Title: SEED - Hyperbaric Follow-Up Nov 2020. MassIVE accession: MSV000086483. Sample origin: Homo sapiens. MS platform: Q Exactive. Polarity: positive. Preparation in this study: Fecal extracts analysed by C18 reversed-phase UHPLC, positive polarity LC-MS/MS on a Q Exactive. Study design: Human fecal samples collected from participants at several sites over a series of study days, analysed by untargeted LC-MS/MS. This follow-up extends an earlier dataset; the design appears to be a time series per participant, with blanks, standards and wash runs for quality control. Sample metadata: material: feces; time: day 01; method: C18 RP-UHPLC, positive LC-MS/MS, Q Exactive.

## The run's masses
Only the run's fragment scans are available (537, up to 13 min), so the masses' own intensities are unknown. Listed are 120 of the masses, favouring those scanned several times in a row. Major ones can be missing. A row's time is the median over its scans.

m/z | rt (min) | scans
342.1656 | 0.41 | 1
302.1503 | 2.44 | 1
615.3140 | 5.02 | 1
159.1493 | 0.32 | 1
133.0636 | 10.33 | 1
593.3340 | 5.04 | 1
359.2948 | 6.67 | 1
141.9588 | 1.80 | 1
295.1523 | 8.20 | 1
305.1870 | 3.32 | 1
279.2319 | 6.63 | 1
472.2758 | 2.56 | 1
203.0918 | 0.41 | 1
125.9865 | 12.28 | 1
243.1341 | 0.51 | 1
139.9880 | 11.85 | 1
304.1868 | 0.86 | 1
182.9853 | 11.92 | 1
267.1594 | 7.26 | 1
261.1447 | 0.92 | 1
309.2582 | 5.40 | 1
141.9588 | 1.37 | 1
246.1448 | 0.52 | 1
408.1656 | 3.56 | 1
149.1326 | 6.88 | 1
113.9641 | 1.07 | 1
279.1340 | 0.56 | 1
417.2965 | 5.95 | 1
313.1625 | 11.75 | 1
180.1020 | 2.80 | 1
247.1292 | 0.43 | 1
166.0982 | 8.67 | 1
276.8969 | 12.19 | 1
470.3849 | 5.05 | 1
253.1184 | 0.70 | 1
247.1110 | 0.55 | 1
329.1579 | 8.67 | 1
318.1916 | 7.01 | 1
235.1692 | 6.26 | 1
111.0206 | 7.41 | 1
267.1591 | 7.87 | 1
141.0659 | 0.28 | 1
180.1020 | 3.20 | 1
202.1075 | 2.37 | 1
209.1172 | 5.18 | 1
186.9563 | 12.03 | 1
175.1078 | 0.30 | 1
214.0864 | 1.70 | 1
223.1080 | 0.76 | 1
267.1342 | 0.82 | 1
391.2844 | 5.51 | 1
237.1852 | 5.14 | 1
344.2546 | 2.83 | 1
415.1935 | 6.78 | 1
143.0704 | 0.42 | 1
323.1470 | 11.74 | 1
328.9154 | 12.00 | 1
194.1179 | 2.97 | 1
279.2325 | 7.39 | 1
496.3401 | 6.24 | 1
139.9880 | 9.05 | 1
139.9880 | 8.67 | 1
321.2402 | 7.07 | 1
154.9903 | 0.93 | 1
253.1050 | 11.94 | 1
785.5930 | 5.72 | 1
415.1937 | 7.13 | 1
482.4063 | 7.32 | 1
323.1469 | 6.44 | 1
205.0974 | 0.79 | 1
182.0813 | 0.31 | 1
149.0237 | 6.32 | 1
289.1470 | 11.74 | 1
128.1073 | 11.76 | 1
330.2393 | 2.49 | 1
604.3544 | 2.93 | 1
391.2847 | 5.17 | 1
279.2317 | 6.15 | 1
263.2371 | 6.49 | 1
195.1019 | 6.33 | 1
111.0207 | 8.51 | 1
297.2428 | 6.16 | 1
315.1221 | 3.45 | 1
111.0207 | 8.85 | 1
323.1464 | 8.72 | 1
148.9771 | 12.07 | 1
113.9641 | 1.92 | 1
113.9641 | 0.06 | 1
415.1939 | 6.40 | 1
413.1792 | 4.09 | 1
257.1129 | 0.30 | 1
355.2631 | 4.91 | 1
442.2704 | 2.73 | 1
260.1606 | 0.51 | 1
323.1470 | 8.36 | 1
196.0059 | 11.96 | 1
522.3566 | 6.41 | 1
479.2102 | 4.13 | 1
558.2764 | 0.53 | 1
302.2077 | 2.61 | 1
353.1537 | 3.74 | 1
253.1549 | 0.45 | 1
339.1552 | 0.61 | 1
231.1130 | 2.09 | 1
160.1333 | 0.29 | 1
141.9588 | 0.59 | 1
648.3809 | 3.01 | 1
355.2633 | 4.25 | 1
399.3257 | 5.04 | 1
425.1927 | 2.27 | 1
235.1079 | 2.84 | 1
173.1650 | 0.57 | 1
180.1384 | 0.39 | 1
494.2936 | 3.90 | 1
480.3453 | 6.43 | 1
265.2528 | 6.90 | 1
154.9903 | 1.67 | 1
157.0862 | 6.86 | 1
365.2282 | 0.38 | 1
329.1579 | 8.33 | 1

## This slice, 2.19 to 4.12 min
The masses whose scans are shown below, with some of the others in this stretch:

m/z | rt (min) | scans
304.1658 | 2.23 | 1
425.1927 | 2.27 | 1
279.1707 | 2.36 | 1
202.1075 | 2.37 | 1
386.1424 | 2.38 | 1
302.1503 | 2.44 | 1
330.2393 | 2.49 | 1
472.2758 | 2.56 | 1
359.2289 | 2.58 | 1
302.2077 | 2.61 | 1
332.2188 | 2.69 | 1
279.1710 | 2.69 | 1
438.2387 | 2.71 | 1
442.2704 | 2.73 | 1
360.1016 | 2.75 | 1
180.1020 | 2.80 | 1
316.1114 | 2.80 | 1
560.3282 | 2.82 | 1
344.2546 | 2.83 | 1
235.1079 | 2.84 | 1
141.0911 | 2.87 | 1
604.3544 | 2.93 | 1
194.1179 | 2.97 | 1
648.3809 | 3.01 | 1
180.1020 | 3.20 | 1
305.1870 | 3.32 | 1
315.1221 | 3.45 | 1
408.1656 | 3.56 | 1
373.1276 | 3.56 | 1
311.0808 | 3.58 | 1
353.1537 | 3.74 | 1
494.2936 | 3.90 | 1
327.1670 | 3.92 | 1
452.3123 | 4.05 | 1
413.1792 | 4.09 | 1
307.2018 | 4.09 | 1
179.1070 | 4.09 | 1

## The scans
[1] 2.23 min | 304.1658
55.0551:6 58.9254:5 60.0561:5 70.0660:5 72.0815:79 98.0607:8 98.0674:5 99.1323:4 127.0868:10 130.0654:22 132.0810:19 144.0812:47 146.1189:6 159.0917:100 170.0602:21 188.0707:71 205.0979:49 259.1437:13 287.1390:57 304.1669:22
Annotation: [M+H]+ of C16H21N3O3; probably Val-trp, CC(C)C(N)C(=O)NC(Cc1c[nH]c2ccccc12)C(=O)O or a near isomer. Likely class: Carboxylic acids and derivatives.
Peak formulas, by exact mass:
- m/z 55.0551 C4H7+
- m/z 70.0660 C4H8N+
- m/z 72.0815 C4H10N+
- m/z 98.0607 C5H8NO+
- m/z 127.0868 C6H11N2O+
- m/z 130.0654 C9H8N+
- m/z 132.0810 C9H10N+
- m/z 144.0812 C10H10N+
- m/z 146.1189 C7H16NO2+
- m/z 159.0917 C10H11N2+
- m/z 170.0602 C11H8NO+
- m/z 188.0707 C11H10NO2+
- m/z 205.0979 C11H13N2O2+
- m/z 287.1390 C16H19N2O3+
- m/z 304.1669 C16H22N3O3+ precursor

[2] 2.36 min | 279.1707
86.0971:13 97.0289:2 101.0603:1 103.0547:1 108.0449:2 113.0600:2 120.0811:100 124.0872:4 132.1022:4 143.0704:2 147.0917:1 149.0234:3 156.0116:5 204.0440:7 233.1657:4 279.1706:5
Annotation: [M+H]+ of C15H22N2O3; a weak lead is H-Phe-Leu-OH, CC(C)CC(NC(=O)C(N)Cc1ccccc1)C(=O)O or something close to it.
Peak formulas, by exact mass:
- m/z 86.0971 C5H12N+
- m/z 120.0811 C8H10N+
- m/z 132.1022 C6H14NO2+
- m/z 233.1657 C14H21N2O+
- m/z 279.1706 C15H23N2O3+ precursor

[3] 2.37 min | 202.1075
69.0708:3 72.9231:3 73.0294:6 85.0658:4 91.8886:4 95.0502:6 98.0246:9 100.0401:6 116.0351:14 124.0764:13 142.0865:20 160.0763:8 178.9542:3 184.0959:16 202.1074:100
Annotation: [M+H-H2O]+ of C9H17NO5; a weak lead is pantothenic acid, CC(C)(CO)C(O)C(=O)NCCC(=O)O or something close to it.
Peak formulas, by exact mass:
- m/z 69.0708 C5H9+
- m/z 73.0294 C3H5O2+
- m/z 85.0658 C5H9O+
- m/z 95.0502 C6H7O+
- m/z 98.0246 C4H4NO2+
- m/z 100.0401 C4H6NO2+
- m/z 116.0351 C4H6NO3+
- m/z 124.0764 C7H10NO+
- m/z 142.0865 C7H12NO2+
- m/z 202.1074 C9H16NO4+ precursor
Candidates for C9H17NO5 [M+H-H2O]+, with the chance of each:
- 0.43 pantothenic acid, CC(C)(CO)C(O)C(=O)NCCC(=O)O
- 0.57 something else

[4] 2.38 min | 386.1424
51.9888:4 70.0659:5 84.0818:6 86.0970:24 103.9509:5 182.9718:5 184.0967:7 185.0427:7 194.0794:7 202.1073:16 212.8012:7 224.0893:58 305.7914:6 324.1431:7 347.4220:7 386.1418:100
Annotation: Likely formula C15H25NO9 ([M+Na]+, ion C15H25NNaO9+).
Peak formulas, by exact mass:
- m/z 70.0659 C4H8N+
- m/z 84.0818 C5H10N+
- m/z 86.0970 C5H12N+
- m/z 184.0967 C9H14NO3+
- m/z 185.0427 C6H10NaO5+
- m/z 194.0794 C8H13NNaO3+
- m/z 202.1073 C9H16NO4+
- m/z 224.0893 C9H15NNaO4+
- m/z 324.1431 C14H23NNaO6+
- m/z 386.1418 C15H25NNaO9+ precursor

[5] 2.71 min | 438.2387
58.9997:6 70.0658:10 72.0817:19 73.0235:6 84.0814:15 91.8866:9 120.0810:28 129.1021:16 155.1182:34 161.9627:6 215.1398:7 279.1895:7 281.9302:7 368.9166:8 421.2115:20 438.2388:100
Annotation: Ion formula probably C25H32N3O4+. The call may need more than this one scan.
Peak formulas, by exact mass:
- m/z 70.0658 C4H8N+
- m/z 72.0817 C4H10N+
- m/z 84.0814 C5H10N+
- m/z 120.0810 C8H10N+
- m/z 129.1021 C6H13N2O+
- m/z 155.1182 C8H15N2O+
- m/z 215.1398 C10H19N2O3+
- m/z 438.2388 C25H32N3O4+ precursor
Candidates for C25H31N3O4 [M+H]+, with the chance of each:
- 0.53 Lunarine, O=C1CCC23C=CC(=O)NCCCCNCCCNC(=O)C=Cc4ccc(c2c4)OC3C1
- 0.07 O=C1CCC23C=CC(=O)NCCCNCCCCNC(=O)C=Cc4ccc(c2c4)OC3C1
- 0.40 something else

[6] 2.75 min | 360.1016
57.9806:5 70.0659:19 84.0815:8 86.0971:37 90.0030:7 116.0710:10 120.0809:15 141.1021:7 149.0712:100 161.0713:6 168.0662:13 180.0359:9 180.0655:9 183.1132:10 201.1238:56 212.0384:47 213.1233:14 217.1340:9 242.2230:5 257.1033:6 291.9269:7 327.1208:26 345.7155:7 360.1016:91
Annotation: Small ions: 168.0662 C8H10NO3+, 120.0809 C8H10N+, 116.0710 C5H10NO2+, 86.0971 C5H12N+. No formula scored well. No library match.

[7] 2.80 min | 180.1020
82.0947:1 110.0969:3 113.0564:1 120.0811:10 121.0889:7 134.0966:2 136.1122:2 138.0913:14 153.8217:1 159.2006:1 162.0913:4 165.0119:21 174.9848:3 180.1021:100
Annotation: The ion is C10H14NO2+.
Peak formulas, by exact mass:
- m/z 110.0969 C7H12N+
- m/z 120.0811 C8H10N+
- m/z 121.0889 C8H11N+•
- m/z 134.0966 C9H12N+
- m/z 136.1122 C9H14N+
- m/z 138.0913 C8H12NO+
- m/z 162.0913 C10H12NO+
- m/z 180.1021 C10H14NO2+ precursor

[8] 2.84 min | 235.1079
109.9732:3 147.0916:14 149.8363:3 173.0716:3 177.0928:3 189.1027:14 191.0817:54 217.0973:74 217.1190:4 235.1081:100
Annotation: [M+H]+ of C12H14N2O3; best candidate, uncertain: 4-(2-hydroxyethyl)-6,7-dimethyl-1H-quinoxaline-2,3-dione, Cc1cc2[nH]c(=O)c(=O)n(CCO)c2cc1C.
Peak formulas, by exact mass:
- m/z 147.0916 C9H11N2+
- m/z 173.0716 C10H9N2O+
- m/z 189.1027 C11H13N2O+
- m/z 191.0817 C10H11N2O2+
- m/z 217.0973 C12H13N2O2+
- m/z 235.1081 C12H15N2O3+ precursor
Candidates for C12H14N2O3 [M+H]+, with the chance of each:
- 0.55 4-(2-hydroxyethyl)-6,7-dimethyl-1H-quinoxaline-2,3-dione, Cc1cc2[nH]c(=O)c(=O)n(CCO)c2cc1C
- 0.45 something else

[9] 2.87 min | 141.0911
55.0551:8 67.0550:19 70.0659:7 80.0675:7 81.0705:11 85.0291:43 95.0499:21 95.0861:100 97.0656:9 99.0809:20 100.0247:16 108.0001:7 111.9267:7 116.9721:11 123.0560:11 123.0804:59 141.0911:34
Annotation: Likely formula C8H12O2 ([M+H]+, ion C8H13O2+).
Peak formulas, by exact mass:
- m/z 55.0551 C4H7+
- m/z 67.0550 C5H7+
- m/z 81.0705 C6H9+
- m/z 85.0291 C4H5O2+
- m/z 95.0499 C6H7O+
- m/z 95.0861 C7H11+
- m/z 97.0656 C6H9O+
- m/z 99.0809 C6H11O+
- m/z 123.0804 C8H11O+
- m/z 141.0911 C8H13O2+ precursor

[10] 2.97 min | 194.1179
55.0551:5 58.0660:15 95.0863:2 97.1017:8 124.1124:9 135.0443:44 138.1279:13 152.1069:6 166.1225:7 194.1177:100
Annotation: Ion formula probably C11H16NO2+.
Peak formulas, by exact mass:
- m/z 55.0551 C4H7+
- m/z 58.0660 C3H8N+
- m/z 95.0863 C7H11+
- m/z 97.1017 C7H13+
- m/z 124.1124 C8H14N+
- m/z 135.0443 C8H7O2+
- m/z 138.1279 C9H16N+
- m/z 152.1069 C9H14NO+
- m/z 166.1225 C10H16NO+
- m/z 194.1177 C11H16NO2+ precursor
Candidates for C11H15NO2 [M+H]+, with the chance of each:
- 0.15 1,3-Benzodioxolylbutanamine, CCC(N)Cc1ccc2c(c1)OCO2
- 0.85 something else

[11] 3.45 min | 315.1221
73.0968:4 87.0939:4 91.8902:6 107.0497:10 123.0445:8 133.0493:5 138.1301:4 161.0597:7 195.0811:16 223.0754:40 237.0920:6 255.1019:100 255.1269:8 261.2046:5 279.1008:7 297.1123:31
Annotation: Likely formula C18H18O5 ([M+H]+, ion C18H19O5+).
Peak formulas, by exact mass:
- m/z 107.0497 C7H7O+
- m/z 123.0445 C7H7O2+
- m/z 133.0493 C5H9O4+
- m/z 161.0597 C10H9O2+
- m/z 195.0811 C14H11O+
- m/z 223.0754 C15H11O2+
- m/z 237.0920 C16H13O2+
- m/z 255.1019 C16H15O3+
- m/z 297.1123 C18H17O4+

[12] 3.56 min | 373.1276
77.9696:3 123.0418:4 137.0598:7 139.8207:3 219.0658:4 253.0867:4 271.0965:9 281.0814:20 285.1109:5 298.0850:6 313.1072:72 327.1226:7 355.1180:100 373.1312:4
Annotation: Likely formula C20H20O7 ([M+H]+, ion C20H21O7+).
Peak formulas, by exact mass:
- m/z 137.0598 C8H9O2+
- m/z 219.0658 C12H11O4+
- m/z 253.0867 C16H13O3+
- m/z 271.0965 C16H15O4+
- m/z 281.0814 C17H13O4+
- m/z 313.1072 C18H17O5+
- m/z 355.1180 C20H19O6+
- m/z 373.1312 C20H21O7+ precursor

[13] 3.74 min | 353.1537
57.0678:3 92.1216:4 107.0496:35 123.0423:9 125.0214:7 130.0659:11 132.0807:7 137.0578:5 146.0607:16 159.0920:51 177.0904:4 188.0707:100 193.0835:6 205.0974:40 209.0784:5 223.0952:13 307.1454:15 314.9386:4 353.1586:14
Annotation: Small ions: 159.0920 C10H11N2+, 132.0807 C9H10N+, 130.0659 C9H8N+, 107.0496 C7H7O+. No formula scored well. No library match.

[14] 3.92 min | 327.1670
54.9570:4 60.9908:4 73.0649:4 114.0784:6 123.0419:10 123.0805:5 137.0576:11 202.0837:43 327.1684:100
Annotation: Small ions: 123.0805 C8H11O+, 73.0649 C4H9O+. No formula scored well. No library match.

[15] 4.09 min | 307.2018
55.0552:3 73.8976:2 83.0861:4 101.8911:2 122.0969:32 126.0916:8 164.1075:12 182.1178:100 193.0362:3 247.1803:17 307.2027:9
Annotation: Ion formula probably C17H27N2O3+.
Peak formulas, by exact mass:
- m/z 122.0969 C8H12N+
- m/z 126.0916 C7H12NO+
- m/z 164.1075 C10H14NO+
- m/z 182.1178 C10H16NO2+
- m/z 247.1803 C15H23N2O+
- m/z 307.2027 C17H27N2O3+ precursor

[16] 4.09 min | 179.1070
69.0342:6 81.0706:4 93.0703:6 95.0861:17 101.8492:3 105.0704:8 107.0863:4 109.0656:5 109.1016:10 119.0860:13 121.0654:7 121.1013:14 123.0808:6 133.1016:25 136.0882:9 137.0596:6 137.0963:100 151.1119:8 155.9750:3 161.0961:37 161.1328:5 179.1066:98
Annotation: Likely formula C11H14O2 ([M+H]+, ion C11H15O2+).
Peak formulas, by exact mass:
- m/z 69.0342 C4H5O+
- m/z 81.0706 C6H9+
- m/z 93.0703 C7H9+
- m/z 95.0861 C7H11+
- m/z 105.0704 C8H9+
- m/z 109.0656 C7H9O+
- m/z 109.1016 C8H13+
- m/z 119.0860 C9H11+
- m/z 121.0654 C8H9O+
- m/z 121.1013 C9H13+
- m/z 123.0808 C8H11O+
- m/z 133.1016 C10H13+
- m/z 137.0596 C8H9O2+
- m/z 137.0963 C9H13O+
- m/z 151.1119 C10H15O+
- m/z 161.0961 C11H13O+
- m/z 179.1066 C11H15O2+ precursor
Candidates for C11H14O2 [M+H]+, with the chance of each:
- 0.16 3-acetyl-2,4,4-trimethylcyclohexa-2,5-dien-1-one, CC(=O)C1=C(C)C(=O)C=CC1(C)C
- 0.10 2,6-dimethyl-6-(2-oxopropyl)cyclohexa-2,4-dien-1-one, CC(=O)CC1(C)C=CC=C(C)C1=O
- 0.07 5-acetyl-4,6,6-trimethylcyclohexa-2,4-dien-1-one, CC(=O)C1=C(C)C=CC(=O)C1(C)C
- 0.67 something else

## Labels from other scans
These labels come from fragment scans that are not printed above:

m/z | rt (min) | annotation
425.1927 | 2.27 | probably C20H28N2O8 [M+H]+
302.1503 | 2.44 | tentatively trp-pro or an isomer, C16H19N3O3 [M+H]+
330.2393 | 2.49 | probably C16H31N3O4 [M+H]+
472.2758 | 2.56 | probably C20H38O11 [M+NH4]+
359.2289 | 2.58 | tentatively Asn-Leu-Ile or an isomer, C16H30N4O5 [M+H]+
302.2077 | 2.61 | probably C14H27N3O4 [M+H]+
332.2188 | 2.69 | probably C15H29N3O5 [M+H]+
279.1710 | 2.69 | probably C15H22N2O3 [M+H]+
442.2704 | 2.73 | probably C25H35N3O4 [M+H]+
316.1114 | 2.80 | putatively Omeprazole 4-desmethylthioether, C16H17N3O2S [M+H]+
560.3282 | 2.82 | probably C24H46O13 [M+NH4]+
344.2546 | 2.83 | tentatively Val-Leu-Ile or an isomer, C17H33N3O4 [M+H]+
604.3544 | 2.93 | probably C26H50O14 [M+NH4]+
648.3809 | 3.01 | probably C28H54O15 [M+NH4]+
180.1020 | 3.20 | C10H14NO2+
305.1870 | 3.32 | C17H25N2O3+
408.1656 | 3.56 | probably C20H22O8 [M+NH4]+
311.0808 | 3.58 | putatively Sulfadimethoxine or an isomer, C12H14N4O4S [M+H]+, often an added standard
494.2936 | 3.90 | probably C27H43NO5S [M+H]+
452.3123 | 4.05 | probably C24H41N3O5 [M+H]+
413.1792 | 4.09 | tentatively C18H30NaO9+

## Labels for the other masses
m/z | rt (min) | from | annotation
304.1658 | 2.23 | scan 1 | likely Val-trp or an isomer, C16H21N3O3 [M+H]+
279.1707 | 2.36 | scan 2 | tentatively H-Phe-Leu-OH or an isomer, C15H22N2O3 [M+H]+
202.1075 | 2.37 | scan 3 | tentatively pantothenic acid or an isomer, C9H17NO5 [M+H-H2O]+
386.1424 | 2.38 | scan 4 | probably C15H25NO9 [M+Na]+
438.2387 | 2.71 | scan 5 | tentatively C25H32N3O4+
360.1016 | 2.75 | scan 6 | unknown
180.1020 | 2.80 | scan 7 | C10H14NO2+
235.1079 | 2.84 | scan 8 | tentatively 4-(2-hydroxyethyl)-6,7-dimethyl-1H-quinoxaline-2,3-dione, C12H14N2O3 [M+H]+
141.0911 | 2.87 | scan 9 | probably C8H12O2 [M+H]+
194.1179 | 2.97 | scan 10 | tentatively C11H16NO2+
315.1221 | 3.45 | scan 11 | probably C18H18O5 [M+H]+
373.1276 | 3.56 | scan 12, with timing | probably [M+H-H2O]+ of the molecule that gives 408.1656 (C20H22O8)
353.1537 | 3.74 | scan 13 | unknown
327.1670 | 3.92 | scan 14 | unknown
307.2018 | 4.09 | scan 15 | tentatively C17H27N2O3+
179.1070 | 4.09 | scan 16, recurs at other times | probably C11H14O2 [M+H]+ (perhaps background, or a peak's tail)

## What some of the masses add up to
- At 3.56 min, 2 masses probably come from one molecule, C20H22O8: 408.1656 [M+NH4]+ and 373.1276 [M+H-H2O]+.